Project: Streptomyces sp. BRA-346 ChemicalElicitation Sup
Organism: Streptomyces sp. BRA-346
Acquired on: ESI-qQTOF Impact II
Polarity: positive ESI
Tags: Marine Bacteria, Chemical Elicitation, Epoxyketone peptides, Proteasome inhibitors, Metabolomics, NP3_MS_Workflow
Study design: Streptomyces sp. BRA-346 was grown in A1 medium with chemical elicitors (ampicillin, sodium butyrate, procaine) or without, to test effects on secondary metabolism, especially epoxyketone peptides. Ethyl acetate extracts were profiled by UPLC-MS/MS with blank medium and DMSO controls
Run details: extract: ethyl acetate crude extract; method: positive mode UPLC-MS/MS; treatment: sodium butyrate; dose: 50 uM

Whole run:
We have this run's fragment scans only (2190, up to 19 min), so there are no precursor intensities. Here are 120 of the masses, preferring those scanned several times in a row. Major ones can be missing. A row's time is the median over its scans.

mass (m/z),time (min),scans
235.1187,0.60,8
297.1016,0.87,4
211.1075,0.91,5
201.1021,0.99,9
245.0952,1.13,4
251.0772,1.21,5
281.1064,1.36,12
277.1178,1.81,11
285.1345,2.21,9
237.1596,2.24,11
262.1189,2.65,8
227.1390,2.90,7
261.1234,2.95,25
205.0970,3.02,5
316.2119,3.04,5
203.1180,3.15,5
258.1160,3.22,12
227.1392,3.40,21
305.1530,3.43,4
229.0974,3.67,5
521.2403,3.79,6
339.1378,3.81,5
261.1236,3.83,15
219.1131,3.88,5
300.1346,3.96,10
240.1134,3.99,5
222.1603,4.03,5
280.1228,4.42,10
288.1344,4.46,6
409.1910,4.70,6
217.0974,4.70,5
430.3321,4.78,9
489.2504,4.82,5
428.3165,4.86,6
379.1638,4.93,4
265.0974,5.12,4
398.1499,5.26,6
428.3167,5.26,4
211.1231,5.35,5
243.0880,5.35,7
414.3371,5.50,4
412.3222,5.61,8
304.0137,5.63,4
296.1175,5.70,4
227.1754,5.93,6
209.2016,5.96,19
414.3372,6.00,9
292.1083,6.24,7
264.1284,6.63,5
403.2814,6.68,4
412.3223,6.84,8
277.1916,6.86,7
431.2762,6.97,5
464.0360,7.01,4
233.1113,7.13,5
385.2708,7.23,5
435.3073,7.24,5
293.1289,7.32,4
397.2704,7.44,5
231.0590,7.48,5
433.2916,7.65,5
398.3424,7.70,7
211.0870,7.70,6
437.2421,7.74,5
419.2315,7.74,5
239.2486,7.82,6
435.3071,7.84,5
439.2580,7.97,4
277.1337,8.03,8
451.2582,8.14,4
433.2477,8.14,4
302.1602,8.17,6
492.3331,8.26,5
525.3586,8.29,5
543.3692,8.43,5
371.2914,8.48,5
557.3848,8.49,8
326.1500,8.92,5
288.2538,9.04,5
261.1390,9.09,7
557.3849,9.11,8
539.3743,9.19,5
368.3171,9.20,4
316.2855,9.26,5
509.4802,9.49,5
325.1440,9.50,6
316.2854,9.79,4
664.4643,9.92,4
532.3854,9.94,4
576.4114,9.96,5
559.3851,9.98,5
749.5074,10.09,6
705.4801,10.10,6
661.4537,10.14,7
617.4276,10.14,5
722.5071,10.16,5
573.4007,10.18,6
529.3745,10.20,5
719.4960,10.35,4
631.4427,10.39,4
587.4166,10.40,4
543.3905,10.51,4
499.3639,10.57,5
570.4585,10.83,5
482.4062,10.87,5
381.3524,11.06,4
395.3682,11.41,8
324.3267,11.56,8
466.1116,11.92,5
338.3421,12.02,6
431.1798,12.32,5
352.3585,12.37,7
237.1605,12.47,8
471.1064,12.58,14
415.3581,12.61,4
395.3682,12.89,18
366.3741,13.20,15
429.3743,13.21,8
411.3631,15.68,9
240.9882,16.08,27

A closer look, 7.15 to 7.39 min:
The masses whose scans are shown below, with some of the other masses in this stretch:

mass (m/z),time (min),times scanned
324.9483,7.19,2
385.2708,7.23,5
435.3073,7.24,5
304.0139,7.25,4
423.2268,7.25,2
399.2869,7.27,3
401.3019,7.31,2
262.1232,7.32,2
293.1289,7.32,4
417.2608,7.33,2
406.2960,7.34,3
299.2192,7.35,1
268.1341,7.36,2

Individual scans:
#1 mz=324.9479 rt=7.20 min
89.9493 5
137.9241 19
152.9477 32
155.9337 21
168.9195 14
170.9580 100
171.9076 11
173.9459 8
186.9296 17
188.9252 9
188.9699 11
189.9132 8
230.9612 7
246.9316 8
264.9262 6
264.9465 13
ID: Likely inorganic or metal-containing ion. Confidence 0.80.

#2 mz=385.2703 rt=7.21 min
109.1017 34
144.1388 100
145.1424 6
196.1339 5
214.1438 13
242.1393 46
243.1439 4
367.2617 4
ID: C20H37N2O5+; most likely C20H36N2O5 as [M+H]+. No structure assigned. Confidence 0.97. Likely class: Carboxylic acids and derivatives.
Fragment ions:
  109.1017 C8H13+
  144.1388 C8H18NO+
  196.1339 C11H18NO2+
  214.1438 C11H20NO3+
  242.1393 C12H20NO4+
  367.2617 C20H35N2O4+ (H2O lost)

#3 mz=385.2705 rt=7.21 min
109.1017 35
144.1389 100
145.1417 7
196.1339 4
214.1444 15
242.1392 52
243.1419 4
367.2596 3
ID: C20H37N2O5+; most likely C20H36N2O5 as [M+H]+. No structure assigned. Confidence 0.97. Likely class: Carboxylic acids and derivatives.
Fragment ions:
  109.1017 C8H13+
  144.1389 C8H18NO+
  214.1444 C11H20NO3+
  242.1392 C12H20NO4+

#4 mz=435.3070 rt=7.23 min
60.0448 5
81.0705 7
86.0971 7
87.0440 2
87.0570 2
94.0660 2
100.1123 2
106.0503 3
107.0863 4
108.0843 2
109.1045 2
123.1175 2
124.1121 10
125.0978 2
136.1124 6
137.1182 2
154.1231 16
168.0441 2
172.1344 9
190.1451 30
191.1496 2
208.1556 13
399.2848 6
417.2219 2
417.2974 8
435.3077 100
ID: Ion C21H43N2O7+; neutral C21H42N2O7, RDBE 2; structure open.
Fragment ions:
  60.0448 C2H6NO+
  81.0705 C6H9+
  86.0971 C5H12N+
  87.0440 C4H7O2+
  94.0660 C6H8N+
  100.1123 C6H14N+
  106.0503 C3H8NO3+
  107.0863 C8H11+
  123.1175 C9H15+
  124.1121 C8H14N+
  136.1124 C9H14N+
  154.1231 C9H16NO+
  172.1344 C9H18NO2+
  190.1451 C9H20NO3+
  208.1556 C9H22NO4+
  417.2974 C21H41N2O6+ (H2O lost)
  435.3077 C21H43N2O7+ (precursor)

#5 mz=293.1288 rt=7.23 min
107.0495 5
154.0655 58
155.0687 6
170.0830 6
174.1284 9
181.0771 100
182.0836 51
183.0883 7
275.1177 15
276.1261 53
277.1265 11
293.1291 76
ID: C18H17N2O2+; most likely C18H16N2O2 as [M+H]+. No structure assigned. Confidence 0.94.
Fragment ions:
  107.0495 C7H7O+
  154.0655 C11H8N+
  181.0771 C12H9N2+
  276.1261 C18H16N2O+•
  293.1291 C18H17N2O2+ (precursor)

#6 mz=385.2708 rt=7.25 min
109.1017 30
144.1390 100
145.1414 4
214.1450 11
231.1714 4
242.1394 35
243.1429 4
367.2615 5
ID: C20H37N2O5+; most likely C20H36N2O5 as [M+H]+. No structure assigned. Confidence 0.97. Likely class: Carboxylic acids and derivatives.
Fragment ions:
  109.1017 C8H13+
  144.1390 C8H18NO+
  214.1450 C11H20NO3+
  231.1714 C11H23N2O3+
  242.1394 C12H20NO4+
  367.2615 C20H35N2O4+ (H2O lost)

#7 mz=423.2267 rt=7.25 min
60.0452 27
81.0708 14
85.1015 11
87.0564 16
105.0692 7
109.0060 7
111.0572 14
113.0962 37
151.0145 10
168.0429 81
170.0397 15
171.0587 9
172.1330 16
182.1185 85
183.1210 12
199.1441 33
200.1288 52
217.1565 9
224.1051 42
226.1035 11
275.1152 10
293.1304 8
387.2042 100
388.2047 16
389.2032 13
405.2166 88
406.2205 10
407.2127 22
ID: Elutes with scan 2, and together they fit one molecule, C20H36N2O5, as [M+H]+ there and [M+K]+ here. So this ion is probably C20H36KN2O5+.
Fragment ions:
  60.0452 C2H6NO+
  81.0708 C6H9+
  85.1015 C6H13+
  87.0564 C3H7N2O+
  109.0060 C4H6KO+
  111.0572 C5H12K+
  113.0962 C7H13O+
  168.0429 C6H11KNO2+
  171.0587 C10H12K+
  182.1185 C10H16NO2+
  199.1441 C10H19N2O2+
  200.1288 C10H18NO3+
  217.1565 C10H21N2O3+
  224.1051 C10H19KNO2+
  293.1304 C18H22KO+
  405.2166 C20H34KN2O4+ (H2O lost)

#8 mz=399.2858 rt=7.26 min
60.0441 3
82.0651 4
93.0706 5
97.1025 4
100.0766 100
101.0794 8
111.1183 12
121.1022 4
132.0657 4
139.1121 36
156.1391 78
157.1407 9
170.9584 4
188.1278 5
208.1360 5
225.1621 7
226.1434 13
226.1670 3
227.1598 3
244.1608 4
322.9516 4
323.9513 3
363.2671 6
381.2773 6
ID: The ion is C21H39N2O5+. Confidence 0.97.
Fragment ions:
  82.0651 C5H8N+
  93.0706 C7H9+
  100.0766 C5H10NO+
  111.1183 C8H15+
  121.1022 C9H13+
  132.0657 C5H10NO3+
  139.1121 C9H15O+
  156.1391 C9H18NO+
  363.2671 C21H35N2O3+ (2 H2O lost)
  381.2773 C21H37N2O4+ (H2O lost)

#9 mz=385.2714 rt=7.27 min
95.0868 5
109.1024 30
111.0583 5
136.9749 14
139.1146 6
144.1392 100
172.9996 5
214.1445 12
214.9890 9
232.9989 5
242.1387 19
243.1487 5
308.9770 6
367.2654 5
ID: C20H37N2O5+; most likely C20H36N2O5 as [M+H]+. No structure assigned. Confidence 0.94. Likely class: Carboxylic acids and derivatives.
Fragment ions:
  95.0868 C7H11+
  109.1024 C8H13+
  144.1392 C8H18NO+
  214.1445 C11H20NO3+
  242.1387 C12H20NO4+

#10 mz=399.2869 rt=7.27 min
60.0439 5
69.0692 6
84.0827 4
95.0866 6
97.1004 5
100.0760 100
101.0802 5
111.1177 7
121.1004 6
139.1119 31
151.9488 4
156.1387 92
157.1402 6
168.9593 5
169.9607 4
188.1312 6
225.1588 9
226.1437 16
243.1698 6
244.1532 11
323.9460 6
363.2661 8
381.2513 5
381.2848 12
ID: The ion is C21H39N2O5+. Confidence 0.97.
Fragment ions:
  60.0439 C2H6NO+
  95.0866 C7H11+
  100.0760 C5H10NO+
  111.1177 C8H15+
  139.1119 C9H15O+
  156.1387 C9H18NO+
  363.2661 C21H35N2O3+ (2 H2O lost)

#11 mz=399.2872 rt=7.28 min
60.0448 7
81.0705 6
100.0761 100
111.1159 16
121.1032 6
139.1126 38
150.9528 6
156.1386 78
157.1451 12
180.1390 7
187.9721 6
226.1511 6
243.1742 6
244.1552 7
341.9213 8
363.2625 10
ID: The ion is C21H39N2O5+. Confidence 0.97.
Fragment ions:
  60.0448 C2H6NO+
  81.0705 C6H9+
  100.0761 C5H10NO+
  139.1126 C9H15O+
  156.1386 C9H18NO+
  180.1390 C11H18NO+
  244.1552 C12H22NO4+

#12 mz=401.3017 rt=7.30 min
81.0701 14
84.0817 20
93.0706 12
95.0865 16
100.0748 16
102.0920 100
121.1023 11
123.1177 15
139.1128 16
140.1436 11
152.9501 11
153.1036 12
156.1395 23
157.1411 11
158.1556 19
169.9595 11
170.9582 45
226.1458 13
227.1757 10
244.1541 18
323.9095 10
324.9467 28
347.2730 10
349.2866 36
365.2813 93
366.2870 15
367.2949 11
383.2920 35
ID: C21H41N2O5+; most likely C21H40N2O5 as [M+H]+. No structure assigned. Confidence 0.74.
Fragment ions:
  81.0701 C6H9+
  84.0817 C5H10N+
  93.0706 C7H9+
  95.0865 C7H11+
  102.0920 C5H12NO+
  121.1023 C9H13+
  123.1177 C9H15+
  139.1128 C9H15O+
  140.1436 C9H18N+
  153.1036 C8H13N2O+
  156.1395 C9H18NO+
  158.1556 C9H20NO+
  226.1458 C12H20NO3+
  227.1757 C12H23N2O2+
  365.2813 C21H37N2O3+ (2 H2O lost)
  383.2920 C21H39N2O4+ (H2O lost)

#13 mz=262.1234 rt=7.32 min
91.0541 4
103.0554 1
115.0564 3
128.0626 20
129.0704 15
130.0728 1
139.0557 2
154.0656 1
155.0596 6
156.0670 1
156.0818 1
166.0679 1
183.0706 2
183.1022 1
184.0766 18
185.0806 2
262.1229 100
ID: Formula C18H15NO ([M+H]+), rings plus double bonds: 12. No structure assigned.
Fragment ions:
  91.0541 C7H7+
  128.0626 C10H8+•
  129.0704 C10H9+
  139.0557 C11H7+
  154.0656 C11H8N+
  156.0818 C11H10N+
  184.0766 C12H10NO+ (C6H6 lost)
  262.1229 C18H16NO+ (precursor)

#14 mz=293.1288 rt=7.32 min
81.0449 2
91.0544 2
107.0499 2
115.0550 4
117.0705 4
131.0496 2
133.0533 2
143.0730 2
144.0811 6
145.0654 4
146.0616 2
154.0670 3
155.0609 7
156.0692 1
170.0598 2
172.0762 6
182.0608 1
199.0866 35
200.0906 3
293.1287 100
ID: C18H17N2O2+; most likely C18H16N2O2 as [M+H]+. No structure assigned. Confidence 1.00. Likely class: Phenols.
Fragment ions:
  81.0449 C4H5N2+
  91.0544 C7H7+
  107.0499 C7H7O+
  115.0550 C9H7+
  117.0705 C9H9+
  131.0496 C9H7O+
  144.0811 C10H10N+
  145.0654 C10H9O+
  146.0616 C9H8NO+
  155.0609 C10H7N2+
  172.0762 C11H10NO+
  182.0608 C12H8NO+
  199.0866 C12H11N2O+ (C6H6O lost)
  293.1287 C18H17N2O2+ (precursor)
Possible structures for C18H16N2O2 [M+H]+ (probability):
  4-({5-[(4-hydroxyphenyl)methyl]pyrazin-2-yl}methyl)phenol, Oc1ccc(Cc2cnc(Cc3ccc(O)cc3)cn2)cc1 0.53
  Lentzeacin C, Oc1ccc(Cc2cncc(Cc3ccc(O)cc3)n2)cc1 0.04
  something else 0.43

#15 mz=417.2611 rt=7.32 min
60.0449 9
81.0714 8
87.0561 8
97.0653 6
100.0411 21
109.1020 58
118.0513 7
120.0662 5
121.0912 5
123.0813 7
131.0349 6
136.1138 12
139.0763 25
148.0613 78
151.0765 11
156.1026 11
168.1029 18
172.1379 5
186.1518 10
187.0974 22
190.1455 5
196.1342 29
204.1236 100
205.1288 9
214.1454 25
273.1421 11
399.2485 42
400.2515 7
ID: C20H37N2O7+; most likely C20H36N2O7 as [M+H]+. No structure assigned. Confidence 0.95. Likely class: Carboxylic acids and derivatives.
Fragment ions:
  60.0449 C2H6NO+
  87.0561 C3H7N2O+
  97.0653 C6H9O+
  109.1020 C8H13+
  118.0513 C4H8NO3+
  120.0662 C4H10NO3+
  123.0813 C8H11O+
  131.0349 C5H7O4+
  139.0763 C8H11O2+
  148.0613 C5H10NO4+
  151.0765 C9H11O2+
  156.1026 C8H14NO2+
  168.1029 C9H14NO2+
  187.0974 C9H15O4+
  190.1455 C9H20NO3+
  196.1342 C11H18NO2+
  204.1236 C9H18NO4+
  214.1454 C11H20NO3+

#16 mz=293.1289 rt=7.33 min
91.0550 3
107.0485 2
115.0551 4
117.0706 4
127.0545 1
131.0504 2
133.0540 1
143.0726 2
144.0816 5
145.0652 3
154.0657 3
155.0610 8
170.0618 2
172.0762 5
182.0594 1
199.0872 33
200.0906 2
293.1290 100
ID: C18H17N2O2+; most likely C18H16N2O2 as [M+H]+. No structure assigned. Confidence 1.00. Likely class: Phenols.
Fragment ions:
  91.0550 C7H7+
  115.0551 C9H7+
  117.0706 C9H9+
  127.0545 C10H7+
  131.0504 C9H7O+
  144.0816 C10H10N+
  145.0652 C10H9O+
  154.0657 C11H8N+
  155.0610 C10H7N2+
  170.0618 C11H8NO+
  172.0762 C11H10NO+
  199.0872 C12H11N2O+ (C6H6O lost)
  293.1290 C18H17N2O2+ (precursor)
Possible structures for C18H16N2O2 [M+H]+ (probability):
  4-({5-[(4-hydroxyphenyl)methyl]pyrazin-2-yl}methyl)phenol, Oc1ccc(Cc2cnc(Cc3ccc(O)cc3)cn2)cc1 0.53
  Lentzeacin C, Oc1ccc(Cc2cncc(Cc3ccc(O)cc3)n2)cc1 0.04
  something else 0.43

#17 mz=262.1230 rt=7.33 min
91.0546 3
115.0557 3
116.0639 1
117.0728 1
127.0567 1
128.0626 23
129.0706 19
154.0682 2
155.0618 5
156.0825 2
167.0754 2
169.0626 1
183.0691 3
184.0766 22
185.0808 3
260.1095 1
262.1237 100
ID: Mass differences fit C6H6 to 184.0766. Candidate ion formulas, none certain: C18H16NO+ 0.90. The first would be C18H15NO as [M+H]+. Assuming C18H16NO+: peaks explained: 184.0766 C12H10NO+, 156.0825 C11H10N+, 129.0706 C10H9+, 115.0557 C9H7+, 91.0546 C7H7+. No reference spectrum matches.

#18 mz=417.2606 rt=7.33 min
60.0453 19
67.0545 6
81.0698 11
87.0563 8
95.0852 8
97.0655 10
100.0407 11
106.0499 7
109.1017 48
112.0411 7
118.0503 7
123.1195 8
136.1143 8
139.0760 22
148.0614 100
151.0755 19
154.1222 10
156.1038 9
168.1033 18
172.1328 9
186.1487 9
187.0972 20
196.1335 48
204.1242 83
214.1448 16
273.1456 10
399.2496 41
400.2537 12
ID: C20H37N2O7+; most likely C20H36N2O7 as [M+H]+. No structure assigned. Confidence 0.94. Likely class: Carboxylic acids and derivatives.
Fragment ions:
  60.0453 C2H6NO+
  67.0545 C5H7+
  81.0698 C6H9+
  87.0563 C3H7N2O+
  95.0852 C7H11+
  97.0655 C6H9O+
  100.0407 C4H6NO2+
  106.0499 C3H8NO3+
  109.1017 C8H13+
  118.0503 C4H8NO3+
  139.0760 C8H11O2+
  148.0614 C5H10NO4+
  151.0755 C9H11O2+
  168.1033 C9H14NO2+
  187.0972 C9H15O4+
  196.1335 C11H18NO2+
  204.1242 C9H18NO4+
  214.1448 C11H20NO3+
  273.1456 C12H21N2O5+
  399.2496 C20H35N2O6+ (H2O lost)

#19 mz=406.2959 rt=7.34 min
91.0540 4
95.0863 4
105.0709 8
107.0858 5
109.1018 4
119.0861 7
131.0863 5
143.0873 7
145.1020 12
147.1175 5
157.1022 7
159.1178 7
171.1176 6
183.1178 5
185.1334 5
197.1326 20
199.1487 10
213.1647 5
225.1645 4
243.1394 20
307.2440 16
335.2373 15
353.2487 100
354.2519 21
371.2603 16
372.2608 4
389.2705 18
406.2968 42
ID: The ion is C24H40NO4+. Confidence 0.99. Likely class: Steroids and steroid derivatives.
Fragment ions:
  95.0863 C7H11+
  105.0709 C8H9+
  107.0858 C8H11+
  109.1018 C8H13+
  119.0861 C9H11+
  131.0863 C10H11+
  145.1020 C11H13+
  147.1175 C11H15+
  157.1022 C12H13+
  159.1178 C12H15+
  171.1176 C13H15+
  183.1178 C14H15+
  185.1334 C14H17+
  197.1326 C15H17+
  199.1487 C15H19+
  213.1647 C16H21+
  307.2440 C23H31+
  335.2373 C24H31O+
  353.2487 C24H33O2+ (2 H2O + NH3 lost)
  371.2603 C24H35O3+ (H2O + NH3 lost)
  389.2705 C24H37O4+ (NH3 lost)
  406.2968 C24H40NO4+ (precursor)

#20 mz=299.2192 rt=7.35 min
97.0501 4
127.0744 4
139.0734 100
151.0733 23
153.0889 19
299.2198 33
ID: C13H27N6O2+; most likely C13H26N6O2 as [M+H]+. No structure assigned. Confidence 0.97. Likely class: Triazines.
Possible structures for C13H26N6O2 [M+H]+ (probability):
  2-N,4-N-bis(butoxymethyl)-1,3,5-triazine-2,4,6-triamine, CCCCOCNc1nc(N)nc(NCOCCCC)n1 0.42
  2-N,2-N-bis(butoxymethyl)-1,3,5-triazine-2,4,6-triamine, CCCCOCN(COCCCC)c1nc(N)nc(N)n1 0.22
  something else 0.36

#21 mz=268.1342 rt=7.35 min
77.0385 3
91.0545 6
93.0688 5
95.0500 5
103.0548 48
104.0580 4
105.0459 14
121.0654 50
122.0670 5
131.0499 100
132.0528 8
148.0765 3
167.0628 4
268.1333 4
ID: The ion is C17H18NO2+. Confidence 1.00. Likely class: Cinnamic acids and derivatives.
Fragment ions:
  91.0545 C7H7+
  95.0500 C6H7O+
  103.0548 C8H7+
  121.0654 C8H9O+
  131.0499 C9H7O+
  268.1333 C17H18NO2+ (precursor)

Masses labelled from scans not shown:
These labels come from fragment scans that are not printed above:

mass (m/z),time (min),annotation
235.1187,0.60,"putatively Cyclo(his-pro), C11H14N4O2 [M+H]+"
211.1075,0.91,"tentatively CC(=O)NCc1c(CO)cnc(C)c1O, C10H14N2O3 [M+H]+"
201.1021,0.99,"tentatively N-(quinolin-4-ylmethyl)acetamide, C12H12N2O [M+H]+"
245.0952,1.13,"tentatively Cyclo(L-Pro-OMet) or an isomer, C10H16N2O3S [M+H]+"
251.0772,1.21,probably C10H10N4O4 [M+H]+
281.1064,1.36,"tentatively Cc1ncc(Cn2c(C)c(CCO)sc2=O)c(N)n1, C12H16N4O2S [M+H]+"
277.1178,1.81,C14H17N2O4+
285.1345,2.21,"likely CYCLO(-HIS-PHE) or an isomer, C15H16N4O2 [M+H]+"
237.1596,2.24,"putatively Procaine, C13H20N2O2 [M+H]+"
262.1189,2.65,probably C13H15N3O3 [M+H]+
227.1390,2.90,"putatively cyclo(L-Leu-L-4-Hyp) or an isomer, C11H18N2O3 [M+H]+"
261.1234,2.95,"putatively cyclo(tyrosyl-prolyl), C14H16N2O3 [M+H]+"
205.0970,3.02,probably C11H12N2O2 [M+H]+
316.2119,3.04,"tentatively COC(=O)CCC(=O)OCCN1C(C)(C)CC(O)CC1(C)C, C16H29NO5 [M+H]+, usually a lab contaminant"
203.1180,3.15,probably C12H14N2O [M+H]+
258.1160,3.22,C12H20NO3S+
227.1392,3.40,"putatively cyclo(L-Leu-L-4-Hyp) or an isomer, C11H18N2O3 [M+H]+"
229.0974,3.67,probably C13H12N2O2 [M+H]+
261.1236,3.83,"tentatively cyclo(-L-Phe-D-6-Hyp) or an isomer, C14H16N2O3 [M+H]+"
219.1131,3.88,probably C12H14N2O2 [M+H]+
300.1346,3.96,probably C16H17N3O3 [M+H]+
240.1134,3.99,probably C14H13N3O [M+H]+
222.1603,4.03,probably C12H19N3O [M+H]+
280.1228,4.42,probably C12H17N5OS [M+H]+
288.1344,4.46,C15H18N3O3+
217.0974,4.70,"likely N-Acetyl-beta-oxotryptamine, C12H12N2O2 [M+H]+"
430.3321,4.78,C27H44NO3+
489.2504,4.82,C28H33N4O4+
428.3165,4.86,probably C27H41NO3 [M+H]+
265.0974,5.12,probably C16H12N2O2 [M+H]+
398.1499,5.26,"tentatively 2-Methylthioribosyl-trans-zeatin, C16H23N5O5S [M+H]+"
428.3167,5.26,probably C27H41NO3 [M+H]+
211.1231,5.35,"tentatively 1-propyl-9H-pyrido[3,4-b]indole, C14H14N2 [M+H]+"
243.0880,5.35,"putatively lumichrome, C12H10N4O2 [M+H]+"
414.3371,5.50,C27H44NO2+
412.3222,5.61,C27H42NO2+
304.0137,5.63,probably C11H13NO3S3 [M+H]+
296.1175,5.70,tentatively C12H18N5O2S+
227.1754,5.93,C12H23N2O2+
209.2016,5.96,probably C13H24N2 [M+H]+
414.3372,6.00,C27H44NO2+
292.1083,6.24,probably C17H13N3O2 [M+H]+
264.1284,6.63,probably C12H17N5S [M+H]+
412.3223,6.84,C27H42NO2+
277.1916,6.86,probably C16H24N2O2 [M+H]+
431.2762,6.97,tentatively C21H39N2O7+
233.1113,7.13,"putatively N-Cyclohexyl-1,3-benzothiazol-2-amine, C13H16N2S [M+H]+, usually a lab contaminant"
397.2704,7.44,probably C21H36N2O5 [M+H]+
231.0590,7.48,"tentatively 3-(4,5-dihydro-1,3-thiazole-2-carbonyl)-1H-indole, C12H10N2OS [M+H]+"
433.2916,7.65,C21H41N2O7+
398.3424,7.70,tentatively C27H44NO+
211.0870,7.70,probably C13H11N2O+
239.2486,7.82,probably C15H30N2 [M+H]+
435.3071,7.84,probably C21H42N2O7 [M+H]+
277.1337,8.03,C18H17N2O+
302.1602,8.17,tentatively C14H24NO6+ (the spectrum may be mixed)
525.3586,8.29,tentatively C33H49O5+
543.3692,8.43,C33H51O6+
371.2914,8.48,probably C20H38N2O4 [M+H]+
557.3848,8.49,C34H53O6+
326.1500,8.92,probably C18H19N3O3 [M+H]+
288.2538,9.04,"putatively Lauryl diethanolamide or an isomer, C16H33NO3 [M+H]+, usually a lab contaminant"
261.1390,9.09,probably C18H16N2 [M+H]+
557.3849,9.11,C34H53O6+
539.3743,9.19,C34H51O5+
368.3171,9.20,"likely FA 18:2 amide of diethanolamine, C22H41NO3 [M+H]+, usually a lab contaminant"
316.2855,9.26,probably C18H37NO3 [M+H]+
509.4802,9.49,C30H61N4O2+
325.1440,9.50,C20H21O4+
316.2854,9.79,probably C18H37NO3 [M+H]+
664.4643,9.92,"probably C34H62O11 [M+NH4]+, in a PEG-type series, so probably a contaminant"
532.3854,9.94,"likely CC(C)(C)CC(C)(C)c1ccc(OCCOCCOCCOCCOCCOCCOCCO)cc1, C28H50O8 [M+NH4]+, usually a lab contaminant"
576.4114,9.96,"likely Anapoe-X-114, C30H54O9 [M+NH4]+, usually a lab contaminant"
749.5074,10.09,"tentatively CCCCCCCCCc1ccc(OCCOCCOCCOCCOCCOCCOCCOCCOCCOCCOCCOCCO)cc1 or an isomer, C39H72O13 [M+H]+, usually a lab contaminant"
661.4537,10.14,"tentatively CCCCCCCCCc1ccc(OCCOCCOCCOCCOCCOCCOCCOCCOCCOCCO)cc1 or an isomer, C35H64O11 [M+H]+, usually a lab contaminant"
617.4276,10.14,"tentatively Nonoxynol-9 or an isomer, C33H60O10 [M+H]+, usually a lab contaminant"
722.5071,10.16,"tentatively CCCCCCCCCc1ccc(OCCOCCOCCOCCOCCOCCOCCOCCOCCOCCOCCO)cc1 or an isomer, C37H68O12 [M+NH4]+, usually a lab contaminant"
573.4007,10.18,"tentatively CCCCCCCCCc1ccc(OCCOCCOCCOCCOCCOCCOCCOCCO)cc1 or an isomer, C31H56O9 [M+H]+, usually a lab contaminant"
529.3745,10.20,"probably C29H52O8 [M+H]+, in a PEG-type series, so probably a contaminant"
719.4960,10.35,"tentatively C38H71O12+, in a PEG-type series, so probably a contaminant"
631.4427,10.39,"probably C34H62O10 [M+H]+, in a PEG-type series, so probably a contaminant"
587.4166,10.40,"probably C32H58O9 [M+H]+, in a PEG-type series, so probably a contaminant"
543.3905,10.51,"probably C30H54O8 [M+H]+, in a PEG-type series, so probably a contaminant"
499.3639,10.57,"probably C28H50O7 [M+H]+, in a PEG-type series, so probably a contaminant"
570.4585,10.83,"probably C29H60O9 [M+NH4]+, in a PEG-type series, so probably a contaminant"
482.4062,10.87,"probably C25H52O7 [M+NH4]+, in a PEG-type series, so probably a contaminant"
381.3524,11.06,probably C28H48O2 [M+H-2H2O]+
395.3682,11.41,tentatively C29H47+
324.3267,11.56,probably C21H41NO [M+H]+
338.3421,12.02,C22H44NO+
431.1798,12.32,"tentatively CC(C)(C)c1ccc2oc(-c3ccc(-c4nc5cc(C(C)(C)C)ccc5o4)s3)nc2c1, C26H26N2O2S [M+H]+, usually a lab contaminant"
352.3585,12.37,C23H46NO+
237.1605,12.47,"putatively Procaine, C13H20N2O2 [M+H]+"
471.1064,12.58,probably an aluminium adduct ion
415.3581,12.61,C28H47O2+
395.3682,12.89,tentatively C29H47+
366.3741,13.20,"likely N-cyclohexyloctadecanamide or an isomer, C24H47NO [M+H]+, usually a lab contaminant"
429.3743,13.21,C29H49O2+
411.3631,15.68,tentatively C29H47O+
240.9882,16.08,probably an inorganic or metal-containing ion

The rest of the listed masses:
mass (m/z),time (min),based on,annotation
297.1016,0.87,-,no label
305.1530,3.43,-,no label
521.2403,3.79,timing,probably [2M+H]+ of the molecule that gives 261.1236 (tentatively cyclo(-L-Phe-D-6-Hyp) or an isomer)
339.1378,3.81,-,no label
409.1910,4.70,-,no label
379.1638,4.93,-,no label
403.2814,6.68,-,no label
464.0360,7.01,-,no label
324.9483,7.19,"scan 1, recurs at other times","probably an inorganic or metal-containing ion (perhaps background, or a peak's tail)"
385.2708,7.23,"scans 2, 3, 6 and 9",probably C20H36N2O5 [M+H]+
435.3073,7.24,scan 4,C21H43N2O7+
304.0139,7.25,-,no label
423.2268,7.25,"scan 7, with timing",probably [M+K]+ of the molecule that gives 385.2708 (C20H36N2O5)
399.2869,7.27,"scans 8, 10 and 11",C21H39N2O5+
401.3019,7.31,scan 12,probably C21H40N2O5 [M+H]+
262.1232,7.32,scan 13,probably C18H15NO [M+H]+
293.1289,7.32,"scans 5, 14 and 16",probably C18H16N2O2 [M+H]+
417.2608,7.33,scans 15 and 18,probably C20H36N2O7 [M+H]+
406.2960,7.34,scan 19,C24H40NO4+
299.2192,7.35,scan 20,probably C13H26N6O2 [M+H]+
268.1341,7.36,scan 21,C17H18NO2+
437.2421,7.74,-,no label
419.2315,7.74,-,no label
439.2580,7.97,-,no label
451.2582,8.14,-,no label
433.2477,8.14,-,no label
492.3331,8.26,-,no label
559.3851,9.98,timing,"probably [M+H]+ of the molecule that gives 576.4114 (likely Anapoe-X-114), usually a lab contaminant"
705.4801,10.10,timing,"probably [M+H]+ of the molecule that gives 722.5071 (C37H68O12), usually a lab contaminant"
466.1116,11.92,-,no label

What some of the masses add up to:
- At 3.83 min, 2 masses probably come from one molecule, tentatively cyclo(-L-Phe-D-6-Hyp) or an isomer (C14H16N2O3): 261.1236 [M+H]+ and 521.2403 [2M+H]+.
- At 7.23 min, 2 masses probably come from one molecule, C20H36N2O5: 385.2708 [M+H]+ and 423.2268 [M+K]+.
- At 9.96 min, 2 masses probably come from one molecule, likely Anapoe-X-114 (C30H54O9), usually a lab contaminant: 576.4114 [M+NH4]+ and 559.3851 [M+H]+.
- At 10.16 min, 2 masses probably come from one molecule, tentatively CCCCCCCCCc1ccc(OCCOCCOCCOCCOCCOCCOCCOCCOCCOCCOCCO)cc1 or an isomer (C37H68O12), usually a lab contaminant: 722.5071 [M+NH4]+ and 705.4801 [M+H]+.